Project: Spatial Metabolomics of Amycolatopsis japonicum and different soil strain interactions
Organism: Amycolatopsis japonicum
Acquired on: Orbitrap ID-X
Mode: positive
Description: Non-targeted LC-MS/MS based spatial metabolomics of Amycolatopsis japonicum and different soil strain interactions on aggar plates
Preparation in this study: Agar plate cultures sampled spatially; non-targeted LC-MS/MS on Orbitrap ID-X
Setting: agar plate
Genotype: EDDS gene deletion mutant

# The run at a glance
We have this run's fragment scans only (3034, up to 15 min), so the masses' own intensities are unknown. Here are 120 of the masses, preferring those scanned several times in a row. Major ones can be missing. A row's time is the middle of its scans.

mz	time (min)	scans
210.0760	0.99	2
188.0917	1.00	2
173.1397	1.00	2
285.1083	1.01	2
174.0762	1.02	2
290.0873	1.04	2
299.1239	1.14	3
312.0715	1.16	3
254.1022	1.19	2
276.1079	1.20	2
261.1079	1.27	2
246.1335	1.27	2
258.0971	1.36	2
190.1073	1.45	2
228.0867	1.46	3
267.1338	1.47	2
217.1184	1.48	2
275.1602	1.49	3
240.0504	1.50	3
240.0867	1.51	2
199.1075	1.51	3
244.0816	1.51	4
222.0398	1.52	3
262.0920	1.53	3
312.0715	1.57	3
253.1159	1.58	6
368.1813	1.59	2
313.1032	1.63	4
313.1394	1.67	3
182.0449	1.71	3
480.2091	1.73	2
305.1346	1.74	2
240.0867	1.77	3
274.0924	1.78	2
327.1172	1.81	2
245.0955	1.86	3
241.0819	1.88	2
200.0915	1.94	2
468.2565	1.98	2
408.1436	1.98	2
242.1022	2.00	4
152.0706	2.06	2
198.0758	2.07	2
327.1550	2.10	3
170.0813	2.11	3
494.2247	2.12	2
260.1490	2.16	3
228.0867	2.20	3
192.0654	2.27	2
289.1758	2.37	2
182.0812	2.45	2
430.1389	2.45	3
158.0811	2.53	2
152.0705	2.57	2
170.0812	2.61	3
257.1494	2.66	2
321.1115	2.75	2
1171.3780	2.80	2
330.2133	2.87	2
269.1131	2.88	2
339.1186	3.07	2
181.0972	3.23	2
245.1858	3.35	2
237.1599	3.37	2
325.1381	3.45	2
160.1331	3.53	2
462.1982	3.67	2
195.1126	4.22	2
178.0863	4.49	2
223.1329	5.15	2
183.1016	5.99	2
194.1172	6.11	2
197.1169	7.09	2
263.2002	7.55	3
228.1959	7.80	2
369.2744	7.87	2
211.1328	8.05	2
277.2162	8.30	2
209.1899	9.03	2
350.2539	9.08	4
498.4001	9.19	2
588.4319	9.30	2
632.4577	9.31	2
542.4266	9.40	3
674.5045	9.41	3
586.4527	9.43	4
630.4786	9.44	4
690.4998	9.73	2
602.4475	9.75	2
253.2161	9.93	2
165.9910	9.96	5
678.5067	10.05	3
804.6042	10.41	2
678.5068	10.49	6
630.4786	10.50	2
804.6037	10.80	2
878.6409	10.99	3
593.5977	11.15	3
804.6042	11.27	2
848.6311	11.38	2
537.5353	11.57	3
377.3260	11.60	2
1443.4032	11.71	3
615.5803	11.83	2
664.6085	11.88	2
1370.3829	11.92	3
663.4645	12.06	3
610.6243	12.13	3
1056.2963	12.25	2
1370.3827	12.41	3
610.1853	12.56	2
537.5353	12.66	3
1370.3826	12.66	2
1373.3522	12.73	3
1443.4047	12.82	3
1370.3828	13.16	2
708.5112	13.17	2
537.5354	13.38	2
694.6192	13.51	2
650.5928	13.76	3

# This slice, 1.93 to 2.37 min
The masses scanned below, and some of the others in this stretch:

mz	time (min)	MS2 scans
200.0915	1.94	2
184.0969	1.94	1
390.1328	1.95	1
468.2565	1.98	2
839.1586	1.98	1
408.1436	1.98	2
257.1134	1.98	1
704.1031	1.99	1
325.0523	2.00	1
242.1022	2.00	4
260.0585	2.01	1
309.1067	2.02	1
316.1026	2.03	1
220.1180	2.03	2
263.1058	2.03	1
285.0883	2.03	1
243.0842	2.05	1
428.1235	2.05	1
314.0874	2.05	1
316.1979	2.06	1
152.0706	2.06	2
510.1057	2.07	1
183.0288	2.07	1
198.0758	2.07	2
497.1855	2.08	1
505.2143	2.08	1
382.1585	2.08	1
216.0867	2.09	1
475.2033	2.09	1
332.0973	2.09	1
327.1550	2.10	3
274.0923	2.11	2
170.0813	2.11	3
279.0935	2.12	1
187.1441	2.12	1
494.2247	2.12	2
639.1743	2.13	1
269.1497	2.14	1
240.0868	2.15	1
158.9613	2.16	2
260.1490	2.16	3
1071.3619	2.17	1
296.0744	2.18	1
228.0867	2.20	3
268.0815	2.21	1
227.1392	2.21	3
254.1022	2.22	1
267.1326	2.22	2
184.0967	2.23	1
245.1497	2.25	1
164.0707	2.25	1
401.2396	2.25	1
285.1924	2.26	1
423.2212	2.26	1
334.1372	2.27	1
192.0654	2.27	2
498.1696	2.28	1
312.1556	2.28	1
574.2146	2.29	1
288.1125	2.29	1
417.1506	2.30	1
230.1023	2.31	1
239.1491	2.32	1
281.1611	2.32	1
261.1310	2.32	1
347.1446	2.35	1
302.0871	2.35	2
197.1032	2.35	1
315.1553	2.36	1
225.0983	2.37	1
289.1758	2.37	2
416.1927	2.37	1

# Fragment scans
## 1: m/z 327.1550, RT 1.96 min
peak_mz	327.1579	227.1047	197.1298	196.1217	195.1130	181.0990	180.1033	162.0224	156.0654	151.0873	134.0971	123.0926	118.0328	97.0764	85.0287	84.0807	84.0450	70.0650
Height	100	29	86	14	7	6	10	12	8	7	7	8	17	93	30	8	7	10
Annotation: By mass alone: 156.0654 C7H10NO3+, 97.0764 C5H9N2+, 85.0287 C4H5O2+, 84.0807 C5H10N+, 70.0650 C4H8N+.

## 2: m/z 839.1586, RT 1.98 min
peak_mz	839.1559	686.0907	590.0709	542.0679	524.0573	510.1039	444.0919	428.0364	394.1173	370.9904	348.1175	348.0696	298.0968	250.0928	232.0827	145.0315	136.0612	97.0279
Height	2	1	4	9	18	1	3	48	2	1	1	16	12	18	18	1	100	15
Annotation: By mass alone: 136.0612 C5H6N5+, 97.0279 C5H5O2+. Commonly read as 136.0612 (protonated adenine), though other structures fit.

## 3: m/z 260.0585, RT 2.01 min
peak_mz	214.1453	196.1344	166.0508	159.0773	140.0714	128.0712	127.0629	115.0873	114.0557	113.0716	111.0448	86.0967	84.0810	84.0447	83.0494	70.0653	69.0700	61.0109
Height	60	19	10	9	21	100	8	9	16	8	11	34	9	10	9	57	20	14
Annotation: Likely formula C10H13NO5S ([M+H]+, ion C10H14NO5S+). Confidence 0.77. Likely class: Carboxylic acids and derivatives. This scan alone may not settle the call.
Peak assignments: 61.0109: C2H5S+ (C8H9NO5 lost); 69.0700: C5H9+ (C5H5NO5S lost); 70.0653: C4H8N+ (C6H6O5S lost); 83.0494: C5H7O+ (C5H7NO4S lost); 84.0447: C4H6NO+ (C6H8O4S lost); 84.0810: C5H10N+ (C5H4O5S lost); 111.0448: C6H7O2+ (C4H7NO3S lost); 128.0712: C6H10NO2+ (C4H4O3S lost)

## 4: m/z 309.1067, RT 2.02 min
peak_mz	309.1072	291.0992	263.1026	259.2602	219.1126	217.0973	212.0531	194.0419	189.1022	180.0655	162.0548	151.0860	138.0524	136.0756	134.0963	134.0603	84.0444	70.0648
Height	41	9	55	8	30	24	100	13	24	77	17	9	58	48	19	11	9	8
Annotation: Tentative composition C14H17N2O6+. Confidence 0.59.
Peak assignments: 70.0648: C4H8N+; 84.0444: C4H6NO+; 134.0603: C8H8NO+ (C6H9NO5 lost); 134.0963: C9H12N+ (C5H5NO6 lost); 136.0756: C8H10NO+ (C6H7NO5 lost); 151.0860: C8H11N2O+ (C6H6O5 lost); 162.0548: C9H8NO2+ (C5H9NO4 lost); 180.0655: C9H10NO3+ (C5H7NO3 lost); 189.1022: C11H13N2O+ (C3H4O5 lost); 217.0973: C12H13N2O2+ (C2H4O4 lost); 219.1126: C12H15N2O2+ (C2H2O4 lost); 263.1026: C13H15N2O4+ (CH2O2 lost); 309.1072: precursor

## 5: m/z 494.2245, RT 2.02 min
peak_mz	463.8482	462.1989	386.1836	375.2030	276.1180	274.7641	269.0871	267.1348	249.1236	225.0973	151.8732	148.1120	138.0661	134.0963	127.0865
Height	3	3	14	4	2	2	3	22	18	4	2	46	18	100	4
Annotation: Likely formula C22H31N5O8 ([M+H]+, ion C22H32N5O8+). This scan alone may not settle the call. Confidence 0.77.
Possible structures for C22H31N5O8 [M+H]+ (probability): 16% NC(=O)CCC(N)C(=O)NC(Cc1ccc(O)cc1)C(=O)N1CCCC1C(=O)NC(CO)C(=O)O (in silico); 84% other
Peak assignments: 127.0865: C6H11N2O+; 134.0963: C9H12N+; 138.0661: C6H8N3O+; 148.1120: C10H14N+; 249.1236: C13H17N2O3+; 386.1836: C21H26N2O5+•

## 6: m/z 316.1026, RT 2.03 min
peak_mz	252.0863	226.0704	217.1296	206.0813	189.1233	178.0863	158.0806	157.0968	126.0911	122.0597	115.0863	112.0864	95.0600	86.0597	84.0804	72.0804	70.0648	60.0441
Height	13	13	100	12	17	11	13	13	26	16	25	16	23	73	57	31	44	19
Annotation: Likely formula C13H17NO8 ([M+H]+, ion C13H18NO8+). This scan alone may not settle the call. Confidence 0.86.
Peak assignments: 60.0441: C2H6NO+; 70.0648: C4H8N+; 72.0804: C4H10N+; 84.0804: C5H10N+; 86.0597: C4H8NO+; 122.0597: C7H8NO+ (C6H10O7 lost); 126.0911: C7H12NO+ (C6H6O7 lost); 158.0806: C7H12NO3+ (C6H6O5 lost); 178.0863: C10H12NO2+ (C3H6O6 lost); 206.0813: C11H12NO3+ (C2H6O5 lost); 226.0704: C10H12NO5+ (C3H6O3 lost); 252.0863: C12H14NO5+ (CH2O2 + H2O lost)

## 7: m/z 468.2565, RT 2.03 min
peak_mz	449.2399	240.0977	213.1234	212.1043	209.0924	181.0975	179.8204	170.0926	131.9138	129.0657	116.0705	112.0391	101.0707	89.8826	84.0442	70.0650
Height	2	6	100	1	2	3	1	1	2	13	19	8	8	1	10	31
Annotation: The ion is C20H34N7O6+. Confidence 0.94. Likely class: Polypeptides. This scan alone may not settle the call.
Peak assignments: 70.0650: C4H8N+; 84.0442: C4H6NO+; 101.0707: C4H9N2O+; 112.0391: C5H6NO2+; 116.0705: C5H10NO2+; 129.0657: C5H9N2O2+; 213.1234: C10H17N2O3+; 240.0977: C10H14N3O4+

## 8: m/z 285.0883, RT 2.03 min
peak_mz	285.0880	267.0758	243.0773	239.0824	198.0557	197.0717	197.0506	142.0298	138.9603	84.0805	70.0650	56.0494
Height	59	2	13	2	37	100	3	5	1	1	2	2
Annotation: [M+Na]+ of C10H18N2O4S; best candidate, uncertain: 2-acetamido-4-(2-acetamidoethylsulfanyl)butanoic acid, CC(=O)NCCSCCC(NC(C)=O)C(=O)O. Confidence 0.65. Likely class: Carboxylic acids and derivatives. This ion alone may not settle the call.
Peak assignments: 142.0298: C4H9NNaOS+ (C6H9NO3 lost); 197.0717: C7H14N2NaOS+ (C3H4O3 lost); 198.0557: C7H13NNaO2S+ (C3H5NO2 lost); 243.0773: C8H16N2NaO3S+ (C2H2O lost); 285.0880: precursor

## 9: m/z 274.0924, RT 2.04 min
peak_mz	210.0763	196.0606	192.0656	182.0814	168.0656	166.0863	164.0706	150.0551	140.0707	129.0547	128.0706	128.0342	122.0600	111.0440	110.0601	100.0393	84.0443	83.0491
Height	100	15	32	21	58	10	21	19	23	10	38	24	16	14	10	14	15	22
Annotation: Likely formula C11H15NO7 ([M+H]+, ion C11H16NO7+). Confidence 0.76.
Peak assignments: 83.0491: C5H7O+ (C6H9NO6 lost); 84.0443: C4H6NO+ (C7H10O6 lost); 100.0393: C4H6NO2+ (C7H10O5 lost); 110.0601: C6H8NO+ (C5H8O6 lost); 111.0440: C6H7O2+ (C5H9NO5 lost); 122.0600: C7H8NO+ (C4H8O6 lost); 128.0342: C5H6NO3+ (C6H10O4 lost); 128.0706: C6H10NO2+ (C5H6O5 lost); 129.0547: C6H9O3+ (C5H7NO4 lost); 140.0707: C7H10NO2+ (C4H6O5 lost); 150.0551: C8H8NO2+ (C3H8O5 lost); 164.0706: C9H10NO2+ (C2H6O5 lost); 166.0863: C9H12NO2+ (C2H4O5 lost); 168.0656: C8H10NO3+ (C3H6O4 lost); 182.0814: C9H12NO3+ (C2H4O4 lost); 192.0656: C10H10NO3+; 196.0606: C9H10NO4+ (C2H6O3 lost); 210.0763: C10H12NO4+ (CH2O2 + H2O lost)

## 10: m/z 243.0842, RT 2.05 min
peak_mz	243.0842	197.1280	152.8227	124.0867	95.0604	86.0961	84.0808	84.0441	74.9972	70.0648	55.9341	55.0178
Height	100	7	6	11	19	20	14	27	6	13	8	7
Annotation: By mass alone: 124.0867 C6H10N3+, 95.0604 C5H7N2+, 84.0808 C5H10N+, 84.0441 C4H6NO+, 70.0648 C4H8N+, 55.0178 C3H3O+. Commonly read as 84.0808 (lysine or pipecolate immonium), 84.0441 (glutamate or glutamine fragment), 70.0648 (proline immonium), though other structures fit.

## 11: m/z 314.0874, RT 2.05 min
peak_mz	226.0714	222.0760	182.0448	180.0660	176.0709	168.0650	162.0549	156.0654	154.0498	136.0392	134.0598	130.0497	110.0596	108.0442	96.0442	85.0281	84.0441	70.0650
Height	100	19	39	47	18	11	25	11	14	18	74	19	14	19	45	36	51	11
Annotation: Likely formula C13H15NO8 ([M+H]+, ion C13H16NO8+). Confidence 0.84.
Peak assignments: 70.0650: C4H8N+; 84.0441: C4H6NO+; 85.0281: C4H5O2+; 96.0442: C5H6NO+; 108.0442: C6H6NO+; 110.0596: C6H8NO+; 130.0497: C5H8NO3+ (C8H8O5 lost); 134.0598: C8H8NO+ (C5H8O7 lost); 136.0392: C7H6NO2+ (C6H10O6 lost); 154.0498: C7H8NO3+ (C6H8O5 lost); 156.0654: C7H10NO3+ (C6H6O5 lost); 162.0549: C9H8NO2+ (C4H8O6 lost); 168.0650: C8H10NO3+ (C5H6O5 lost); 176.0709: C10H10NO2+ (C3H6O6 lost); 180.0660: C9H10NO3+ (C4H6O5 lost); 182.0448: C8H8NO4+ (C5H8O4 lost); 222.0760: C11H12NO4+ (C2H4O4 lost); 226.0714: C10H12NO5+ (C3H4O3 lost)

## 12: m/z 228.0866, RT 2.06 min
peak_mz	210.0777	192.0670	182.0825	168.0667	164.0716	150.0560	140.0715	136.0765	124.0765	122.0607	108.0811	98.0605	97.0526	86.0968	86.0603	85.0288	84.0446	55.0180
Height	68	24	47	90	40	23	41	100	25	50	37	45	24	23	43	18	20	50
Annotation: The ion is C10H14NO5+. This scan alone may not settle the call.

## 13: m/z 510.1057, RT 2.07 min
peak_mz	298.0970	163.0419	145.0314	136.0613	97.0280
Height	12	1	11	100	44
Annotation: Likely formula C16H24N5O10PS ([M+H]+, ion C16H25N5O10PS+). Confidence 0.83. Likely class: Purine nucleotides.
Possible structures for C16H24N5O10PS [M+H]+ (probability): 11% CSCC1OC(n2cnc3c(=N)n(C4OC(COP(=O)(O)O)C(O)C4O)cnc32)C(O)C1O (in silico); 89% other
Peak assignments: 97.0280: C5H5O2+; 136.0613: C5H6N5+; 145.0314: C6H9O2S+

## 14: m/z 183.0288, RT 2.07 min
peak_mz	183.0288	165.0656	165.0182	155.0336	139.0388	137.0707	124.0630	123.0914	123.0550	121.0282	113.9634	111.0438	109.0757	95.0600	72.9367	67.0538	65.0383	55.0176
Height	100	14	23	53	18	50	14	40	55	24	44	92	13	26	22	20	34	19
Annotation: Precursor loses H2O to 165.0182, CO to 155.0336, CO2 to 139.0388. By mass alone: 155.0336 C7H7O4+, 139.0388 C7H7O3+, 111.0438 C6H7O2+, 65.0383 C5H5+, 55.0176 C3H3O+.

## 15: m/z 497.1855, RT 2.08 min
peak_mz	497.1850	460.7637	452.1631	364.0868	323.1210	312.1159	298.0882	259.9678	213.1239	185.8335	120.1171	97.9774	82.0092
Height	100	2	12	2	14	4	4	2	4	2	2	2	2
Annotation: Likely formula C19H30N4O10 ([M+Na]+, ion C19H30N4NaO10+). Confidence 0.83. Likely class: Carboxylic acids and derivatives. This ion alone may not settle the call.
Peak assignments: 213.1239: C13H18NaO+; 312.1159: C11H19N3NaO6+ (C8H11NO4 lost); 323.1210: C13H20N2NaO6+ (C6H10N2O4 lost); 364.0868: C14H17N2NaO8+•; 452.1631: C18H27N3NaO9+ (CH3NO lost); 497.1850: precursor

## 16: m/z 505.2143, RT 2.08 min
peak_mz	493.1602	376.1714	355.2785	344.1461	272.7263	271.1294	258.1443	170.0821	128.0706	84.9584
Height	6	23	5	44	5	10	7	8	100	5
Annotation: Tentative composition C20H33N4O11+. Confidence 0.66.
Peak assignments: 128.0706: C6H10NO2+; 258.1443: C11H20N3O4+; 376.1714: C15H26N3O8+ (C5H7NO3 lost)

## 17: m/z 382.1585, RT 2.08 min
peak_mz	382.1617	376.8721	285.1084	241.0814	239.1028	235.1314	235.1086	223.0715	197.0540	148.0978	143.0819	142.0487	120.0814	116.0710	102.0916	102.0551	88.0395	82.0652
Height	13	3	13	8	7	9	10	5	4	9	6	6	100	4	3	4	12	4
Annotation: Likely formula C15H25N3O7 ([M+Na]+, ion C15H25N3NaO7+). Confidence 0.85. Likely class: Carboxylic acids and derivatives. This scan alone may not settle the call.
Peak assignments: 82.0652: C5H8N+; 88.0395: C3H6NO2+; 102.0551: C4H8NO2+; 116.0710: C5H10NO2+; 120.0814: C8H10N+; 142.0487: C6H8NO3+; 235.1314: C14H19O3+ (CH6N3NaO4 lost); 241.0814: C10H13N2O5+ (C5H12NNaO2 lost); 285.1084: C12H17N2O6+ (C3H8NNaO lost); 382.1617: precursor

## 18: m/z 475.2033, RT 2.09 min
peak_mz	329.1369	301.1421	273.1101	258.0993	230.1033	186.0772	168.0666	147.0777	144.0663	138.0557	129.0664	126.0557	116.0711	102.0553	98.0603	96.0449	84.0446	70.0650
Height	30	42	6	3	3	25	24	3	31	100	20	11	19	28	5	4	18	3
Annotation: Elutes with scan 15, and the two masses fit one molecule, C19H30N4O10, as [M+Na]+ there and [M+H]+ here. The ion is then C19H31N4O10+.

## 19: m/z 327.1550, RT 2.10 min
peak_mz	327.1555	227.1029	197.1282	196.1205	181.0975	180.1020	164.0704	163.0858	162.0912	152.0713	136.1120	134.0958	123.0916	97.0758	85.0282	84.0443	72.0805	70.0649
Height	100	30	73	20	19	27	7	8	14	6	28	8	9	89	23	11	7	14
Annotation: Tentative composition C15H23N2O6+. Confidence 0.89.
Peak assignments: 70.0649: C4H8N+; 72.0805: C4H10N+; 84.0443: C4H6NO+; 85.0282: C4H5O2+; 97.0758: C5H9N2+; 123.0916: C7H11N2+; 134.0958: C9H12N+ (C6H11NO6 lost); 136.1120: C9H14N+ (C6H9NO6 lost); 162.0912: C10H12NO+ (C5H11NO5 lost); 163.0858: C9H11N2O+ (C6H12O5 lost); 164.0704: C9H10NO2+ (C6H13NO4 lost); 180.1020: C10H14NO2+ (C5H9NO4 lost); 181.0975: C9H13N2O2+ (C6H10O4 lost); 196.1205: C10H16N2O2+•; 197.1282: C10H17N2O2+ (C5H6O4 lost); 227.1029: C10H15N2O4+ (C5H8O2 lost); 327.1555: precursor

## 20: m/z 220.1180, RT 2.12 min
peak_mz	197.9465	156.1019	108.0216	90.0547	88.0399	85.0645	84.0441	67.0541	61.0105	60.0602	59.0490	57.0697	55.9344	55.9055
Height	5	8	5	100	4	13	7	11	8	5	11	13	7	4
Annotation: Tentatively pantothenic acid, CC(C)(CO)C(O)C(=O)NCCC(=O)O or a related isomer (C9H17NO5, [M+H]+). Confidence 0.60. Likely class: Carboxylic acids and derivatives.
Possible structures for C9H17NO5 [M+H]+ (probability): 39% pantothenic acid, CC(C)(CO)C(O)C(=O)NCCC(=O)O; 61% other
Peak assignments: 57.0697: C4H9+ (C5H9NO5 lost); 59.0490: C3H7O+ (C6H11NO4 lost); 67.0541: C5H7+ (C4H11NO5 lost); 84.0441: C4H6NO+ (C5H12O4 lost); 85.0645: C5H9O+ (C4H9NO4 lost); 90.0547: C3H8NO2+ (C6H10O3 lost); 156.1019: C8H14NO2+ (CH2O2 + H2O lost)

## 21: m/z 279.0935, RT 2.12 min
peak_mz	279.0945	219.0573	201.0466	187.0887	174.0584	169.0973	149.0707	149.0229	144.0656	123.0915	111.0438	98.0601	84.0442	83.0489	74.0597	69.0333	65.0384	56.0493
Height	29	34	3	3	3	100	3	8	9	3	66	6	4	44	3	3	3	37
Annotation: The ion is C18H16OP+. This scan alone may not settle the call. Much of the strong signal is not assigned to this ion.

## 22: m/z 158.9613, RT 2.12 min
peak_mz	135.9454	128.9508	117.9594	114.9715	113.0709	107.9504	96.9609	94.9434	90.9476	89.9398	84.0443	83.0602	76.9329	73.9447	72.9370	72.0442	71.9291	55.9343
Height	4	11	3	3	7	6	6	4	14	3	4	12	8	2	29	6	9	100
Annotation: Reads as salt cluster ion. Confidence 0.80.

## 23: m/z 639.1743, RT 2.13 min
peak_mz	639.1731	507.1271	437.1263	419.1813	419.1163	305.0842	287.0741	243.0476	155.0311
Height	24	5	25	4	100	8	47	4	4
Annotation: Likely formula C23H36O19 ([M+Na]+, ion C23H36NaO19+). Confidence 0.83. Likely class: Organooxygen compounds.
Peak assignments: 287.0741: C10H16NaO8+; 305.0842: C10H18NaO9+; 639.1731: precursor

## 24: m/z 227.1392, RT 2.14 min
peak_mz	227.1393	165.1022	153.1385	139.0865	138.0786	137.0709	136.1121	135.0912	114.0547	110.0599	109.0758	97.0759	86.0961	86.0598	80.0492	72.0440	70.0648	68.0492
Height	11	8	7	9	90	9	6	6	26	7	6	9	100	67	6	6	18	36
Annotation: Tentatively cyclo(L-Leu-L-4-Hyp), CC(C)CC1NC(=O)C2CC(O)CN2C1=O or a related isomer (C11H18N2O3, [M+H]+). Confidence 0.67. Likely class: Carboxylic acids and derivatives.
Possible structures for C11H18N2O3 [M+H]+ (probability): 40% cyclo(L-Leu-L-4-Hyp), CC(C)CC1NC(=O)C2CC(O)CN2C1=O; 26% CC(C)CC1NC(=O)C2C(O)CCN2C1=O; 5% CCC(C)C1NC(=O)C2C(O)CCN2C1=O; 4% CCC(C)C1NC(=O)C2CCC(O)N2C1=O; 3% CC(C)CC1N=C(O)C2CCC(O)N2C1=O; 22% other
Peak assignments: 68.0492: C4H6N+ (C7H13NO3 lost); 70.0648: C4H8N+ (C7H11NO3 lost); 72.0440: C3H6NO+ (C8H13NO2 lost); 80.0492: C5H6N+ (C6H13NO3 lost); 86.0598: C4H8NO+ (C7H11NO2 lost); 86.0961: C5H12N+ (C6H7NO3 lost); 97.0759: C5H9N2+ (C6H10O3 lost); 109.0758: C6H9N2+ (C5H10O3 lost); 110.0599: C6H8NO+ (C5H11NO2 lost); 114.0547: C5H8NO2+ (C6H11NO lost); 135.0912: C8H11N2+ (C3H8O3 lost); 136.1121: C9H14N+ (C2H5NO3 lost); 137.0709: C7H9N2O+ (C4H10O2 lost); 138.0786: C7H10N2O+•; 139.0865: C7H11N2O+ (C4H8O2 lost); 153.1385: C9H17N2+ (C2H2O3 lost); 165.1022: C9H13N2O+ (C2H6O2 lost); 227.1393: precursor

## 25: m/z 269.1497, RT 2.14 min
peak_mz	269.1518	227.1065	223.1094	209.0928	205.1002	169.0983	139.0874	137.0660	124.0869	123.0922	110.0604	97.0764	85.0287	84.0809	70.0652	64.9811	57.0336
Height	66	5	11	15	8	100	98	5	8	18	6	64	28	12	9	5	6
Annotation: Precursor loses C6H10O4 to 123.0922. By mass alone: 124.0869 C6H10N3+, 97.0764 C5H9N2+, 85.0287 C4H5O2+, 84.0809 C5H10N+, 70.0652 C4H8N+, 57.0336 C3H5O+.

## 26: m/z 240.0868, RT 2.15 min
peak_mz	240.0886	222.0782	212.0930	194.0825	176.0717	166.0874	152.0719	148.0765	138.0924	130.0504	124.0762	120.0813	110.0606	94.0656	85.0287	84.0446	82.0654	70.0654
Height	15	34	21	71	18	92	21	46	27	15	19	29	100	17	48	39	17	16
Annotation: The ion is C11H14NO5+. This scan alone may not settle the call. Confidence 0.98.
Peak assignments: 70.0654: C4H8N+ (C7H6O5 lost); 82.0654: C5H8N+ (C6H6O5 lost); 84.0446: C4H6NO+ (C7H8O4 lost); 85.0287: C4H5O2+ (C7H9NO3 lost); 94.0656: C6H8N+ (C5H6O5 lost); 110.0606: C6H8NO+ (C5H6O4 lost); 120.0813: C8H10N+ (C3H4O5 lost); 124.0762: C7H10NO+ (C4H4O4 lost); 130.0504: C5H8NO3+ (C6H6O2 lost); 240.0886: precursor

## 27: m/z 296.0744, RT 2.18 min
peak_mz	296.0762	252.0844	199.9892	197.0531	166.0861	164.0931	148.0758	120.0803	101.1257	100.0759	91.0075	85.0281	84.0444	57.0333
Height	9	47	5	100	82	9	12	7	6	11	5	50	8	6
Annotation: Appears at about the same time as scan 9, and the two masses fit one molecule, C11H15NO7, as [M+H]+ there and [M+Na]+ here. The ion is then C11H15NNaO7+.
Peak assignments: 57.0333: C3H5O+; 84.0444: C4H6NO+; 85.0281: C4H5O2+; 100.0759: C5H10NO+ (C6H5NaO6 lost); 120.0803: C8H10N+ (C3H5NaO7 lost); 148.0758: C9H10NO+ (C2H5NaO6 lost); 166.0861: C9H12NO2+ (C2H3NaO5 lost); 252.0844: C10H15NNaO5+ (CO2 lost); 296.0762: precursor

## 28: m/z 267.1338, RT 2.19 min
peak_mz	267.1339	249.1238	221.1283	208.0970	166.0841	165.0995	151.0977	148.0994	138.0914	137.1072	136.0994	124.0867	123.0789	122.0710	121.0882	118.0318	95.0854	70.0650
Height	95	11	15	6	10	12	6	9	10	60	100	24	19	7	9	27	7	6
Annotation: Likely formula C13H18N2O4 ([M+H]+, ion C13H19N2O4+). Confidence 0.84. Likely class: Carboxylic acids and derivatives.
Peak assignments: 70.0650: C4H8N+ (C9H11NO4 lost); 95.0854: C7H11+ (C6H8N2O4 lost); 136.0994: C8H12N2+•; 137.1072: C8H13N2+ (C5H6O4 lost); 138.0914: C8H12NO+ (C5H7NO3 lost); 208.0970: C11H14NO3+ (C2H5NO lost); 221.1283: C12H17N2O2+ (CH2O2 lost); 267.1339: precursor

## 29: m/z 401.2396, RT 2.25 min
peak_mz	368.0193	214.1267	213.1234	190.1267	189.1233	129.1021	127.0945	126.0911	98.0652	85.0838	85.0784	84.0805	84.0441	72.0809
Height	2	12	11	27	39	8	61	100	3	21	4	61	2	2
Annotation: Tentatively CC(=O)NCCCCC(NC(=O)C(CCCCNC(C)=O)NC(C)=O)C(=O)O or a related isomer (C18H32N4O6, [M+H]+). Confidence 0.51. Likely class: Carboxylic acids and derivatives.
Possible structures for C18H32N4O6 [M+H]+ (probability): 43% CC(=O)NCCCCC(NC(=O)C(CCCCNC(C)=O)NC(C)=O)C(=O)O; 57% other
Peak assignments: 84.0805: C5H10N+; 126.0911: C7H12NO+; 129.1021: C6H13N2O+; 189.1233: C8H17N2O3+; 213.1234: C10H17N2O3+ (C8H16N2O3 lost)

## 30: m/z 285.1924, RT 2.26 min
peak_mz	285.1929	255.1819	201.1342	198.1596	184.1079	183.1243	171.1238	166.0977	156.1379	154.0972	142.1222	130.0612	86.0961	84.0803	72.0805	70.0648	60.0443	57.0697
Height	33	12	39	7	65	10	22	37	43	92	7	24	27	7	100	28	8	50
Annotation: Tentative composition C13H25N4O3+. Confidence 0.61.
Peak assignments: 57.0697: C4H9+; 60.0443: C2H6NO+; 70.0648: C4H8N+; 72.0805: C4H10N+; 84.0803: C5H10N+; 86.0961: C5H12N+ (C8H13N3O3 lost); 130.0612: C4H8N3O2+ (C9H17NO lost); 142.1222: C8H16NO+ (C5H9N3O2 lost); 154.0972: C7H12N3O+ (C6H13NO2 lost); 156.1379: C9H18NO+ (C4H7N3O2 lost); 166.0977: C8H12N3O+ (C5H13NO2 lost); 171.1238: C7H15N4O+ (C6H10O2 lost); 183.1243: C8H15N4O+ (C5H10O2 lost); 184.1079: C8H14N3O2+ (C5H11NO lost); 198.1596: C10H20N3O+ (C3H5NO2 lost); 201.1342: C8H17N4O2+ (C5H8O lost); 255.1819: C12H23N4O2+ (CH2O lost); 285.1929: precursor

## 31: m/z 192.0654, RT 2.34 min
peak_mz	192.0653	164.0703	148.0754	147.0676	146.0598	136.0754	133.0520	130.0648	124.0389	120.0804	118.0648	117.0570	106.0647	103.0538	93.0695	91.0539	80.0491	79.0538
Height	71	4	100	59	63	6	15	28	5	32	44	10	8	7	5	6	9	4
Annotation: The ion is C10H10NO3+. Confidence 1.00.
Peak assignments: 80.0491: C5H6N+ (C5H4O3 lost); 91.0539: C7H7+ (C3H3NO3 lost); 93.0695: C7H9+ (C3HNO3 lost); 103.0538: C8H7+ (C2H3NO3 lost); 106.0647: C7H8N+ (C3H2O3 lost); 117.0570: C8H7N+•; 118.0648: C8H8N+ (C2H2O3 lost); 120.0804: C8H10N+ (C2O3 lost); 124.0389: C6H6NO2+ (C4H4O lost); 130.0648: C9H8N+ (CH2O3 lost); 133.0520: C8H7NO+•; 136.0754: C8H10NO+ (C2O2 lost); 146.0598: C9H8NO+ (CH2O2 lost); 147.0676: C9H9NO+•; 148.0754: C9H10NO+ (CO2 lost); 164.0703: C9H10NO2+ (CO lost); 192.0653: precursor

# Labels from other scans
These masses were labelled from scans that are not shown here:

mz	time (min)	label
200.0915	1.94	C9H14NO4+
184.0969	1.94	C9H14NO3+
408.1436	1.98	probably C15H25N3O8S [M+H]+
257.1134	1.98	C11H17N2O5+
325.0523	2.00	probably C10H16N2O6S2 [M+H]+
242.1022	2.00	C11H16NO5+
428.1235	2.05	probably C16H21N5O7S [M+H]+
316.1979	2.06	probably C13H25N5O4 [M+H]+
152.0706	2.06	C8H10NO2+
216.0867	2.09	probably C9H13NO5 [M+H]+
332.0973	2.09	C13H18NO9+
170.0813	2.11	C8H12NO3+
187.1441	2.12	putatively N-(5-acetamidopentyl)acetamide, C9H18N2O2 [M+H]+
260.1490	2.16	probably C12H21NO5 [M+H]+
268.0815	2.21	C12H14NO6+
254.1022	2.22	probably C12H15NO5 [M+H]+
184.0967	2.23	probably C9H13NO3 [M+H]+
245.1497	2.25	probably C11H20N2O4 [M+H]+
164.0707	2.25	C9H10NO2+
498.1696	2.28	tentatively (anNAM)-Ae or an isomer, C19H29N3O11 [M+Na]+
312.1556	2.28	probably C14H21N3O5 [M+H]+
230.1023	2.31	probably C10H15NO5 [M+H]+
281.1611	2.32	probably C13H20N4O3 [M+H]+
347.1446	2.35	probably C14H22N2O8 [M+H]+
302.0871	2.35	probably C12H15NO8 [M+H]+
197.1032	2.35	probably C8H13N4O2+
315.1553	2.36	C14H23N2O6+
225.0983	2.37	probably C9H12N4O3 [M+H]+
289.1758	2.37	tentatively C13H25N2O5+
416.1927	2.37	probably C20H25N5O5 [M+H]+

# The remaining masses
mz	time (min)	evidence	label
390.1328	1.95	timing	probably [M+H-H2O]+ of the molecule that gives 408.1436 (C15H25N3O8S)
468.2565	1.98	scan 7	probably C20H34N7O6+
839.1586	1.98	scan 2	no label
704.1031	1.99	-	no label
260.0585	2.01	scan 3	probably C10H13NO5S [M+H]+
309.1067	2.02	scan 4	tentatively C14H17N2O6+
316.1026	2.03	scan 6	probably C13H17NO8 [M+H]+
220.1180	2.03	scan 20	tentatively pantothenic acid or an isomer, C9H17NO5 [M+H]+
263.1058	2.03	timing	probably [M+H]+ of the molecule that gives 285.0883 (C10H18N2O4S)
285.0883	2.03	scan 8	tentatively 2-acetamido-4-(2-acetamidoethylsulfanyl)butanoic acid, C10H18N2O4S [M+Na]+
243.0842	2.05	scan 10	no label
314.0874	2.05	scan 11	probably C13H15NO8 [M+H]+
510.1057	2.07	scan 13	probably C16H24N5O10PS [M+H]+
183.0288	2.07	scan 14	no label
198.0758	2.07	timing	probably [M+H-H2O]+ of the molecule that gives 216.0867 (C9H13NO5)
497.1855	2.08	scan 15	probably C19H30N4O10 [M+Na]+
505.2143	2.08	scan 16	tentatively C20H33N4O11+
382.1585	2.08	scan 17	probably C15H25N3O7 [M+Na]+
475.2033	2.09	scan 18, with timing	probably [M+H]+ of the molecule that gives 497.1855 (C19H30N4O10)
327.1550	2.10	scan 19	tentatively C15H23N2O6+
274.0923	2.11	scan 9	probably C11H15NO7 [M+H]+
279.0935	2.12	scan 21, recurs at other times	probably C18H16OP+ (the spectrum may be mixed) (perhaps background, or a peak's tail)
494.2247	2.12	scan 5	probably C22H31N5O8 [M+H]+
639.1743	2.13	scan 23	probably C23H36O19 [M+Na]+
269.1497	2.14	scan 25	no label
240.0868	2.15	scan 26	probably C11H14NO5+
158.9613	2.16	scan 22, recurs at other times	probably a salt cluster ion (perhaps background, or a peak's tail)
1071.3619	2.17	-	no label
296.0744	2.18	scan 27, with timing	probably [M+Na]+ of the molecule that gives 274.0923 (C11H15NO7)
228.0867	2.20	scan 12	probably C10H14NO5+
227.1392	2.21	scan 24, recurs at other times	tentatively cyclo(L-Leu-L-4-Hyp) or an isomer, C11H18N2O3 [M+H]+ (perhaps background, or a peak's tail)
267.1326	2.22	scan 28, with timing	probably C13H18N2O4 [M+H]+, though it may just be [M+Na]+ of the molecule that gives 245.1497 (C11H20N2O4)
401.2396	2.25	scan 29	tentatively CC(=O)NCCCCC(NC(=O)C(CCCCNC(C)=O)NC(C)=O)C(=O)O or an isomer, C18H32N4O6 [M+H]+
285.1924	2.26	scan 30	tentatively C13H25N4O3+
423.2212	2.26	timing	probably [M+Na]+ of the molecule that gives 401.2396 (C18H32N4O6)
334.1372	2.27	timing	probably [M+Na]+ of the molecule that gives 312.1556 (C14H21N3O5)
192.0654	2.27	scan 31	C10H10NO3+
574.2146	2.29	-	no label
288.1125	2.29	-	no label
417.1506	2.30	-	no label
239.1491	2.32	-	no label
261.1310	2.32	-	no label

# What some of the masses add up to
- At 1.98 min, 2 masses probably come from one molecule, C15H25N3O8S: 408.1436 [M+H]+ and 390.1328 [M+H-H2O]+.
- At 2.03 min, 2 masses probably come from one molecule, tentatively 2-acetamido-4-(2-acetamidoethylsulfanyl)butanoic acid (C10H18N2O4S): 285.0883 [M+Na]+ and 263.1058 [M+H]+.
- At 2.08 min, 2 masses probably come from one molecule, C19H30N4O10: 497.1855 [M+Na]+ and 475.2033 [M+H]+.
- At 2.09 min, 2 masses probably come from one molecule, C9H13NO5: 216.0867 [M+H]+ and 198.0758 [M+H-H2O]+.
- At 2.11 min, 2 masses probably come from one molecule, C11H15NO7: 274.0923 [M+H]+ and 296.0744 [M+Na]+.
- At 2.25 min, 2 masses probably come from one molecule, tentatively CC(=O)NCCCCC(NC(=O)C(CCCCNC(C)=O)NC(C)=O)C(=O)O or an isomer (C18H32N4O6): 401.2396 [M+H]+ and 423.2212 [M+Na]+.
- At 2.28 min, 2 masses probably come from one molecule, C14H21N3O5: 312.1556 [M+H]+ and 334.1372 [M+Na]+.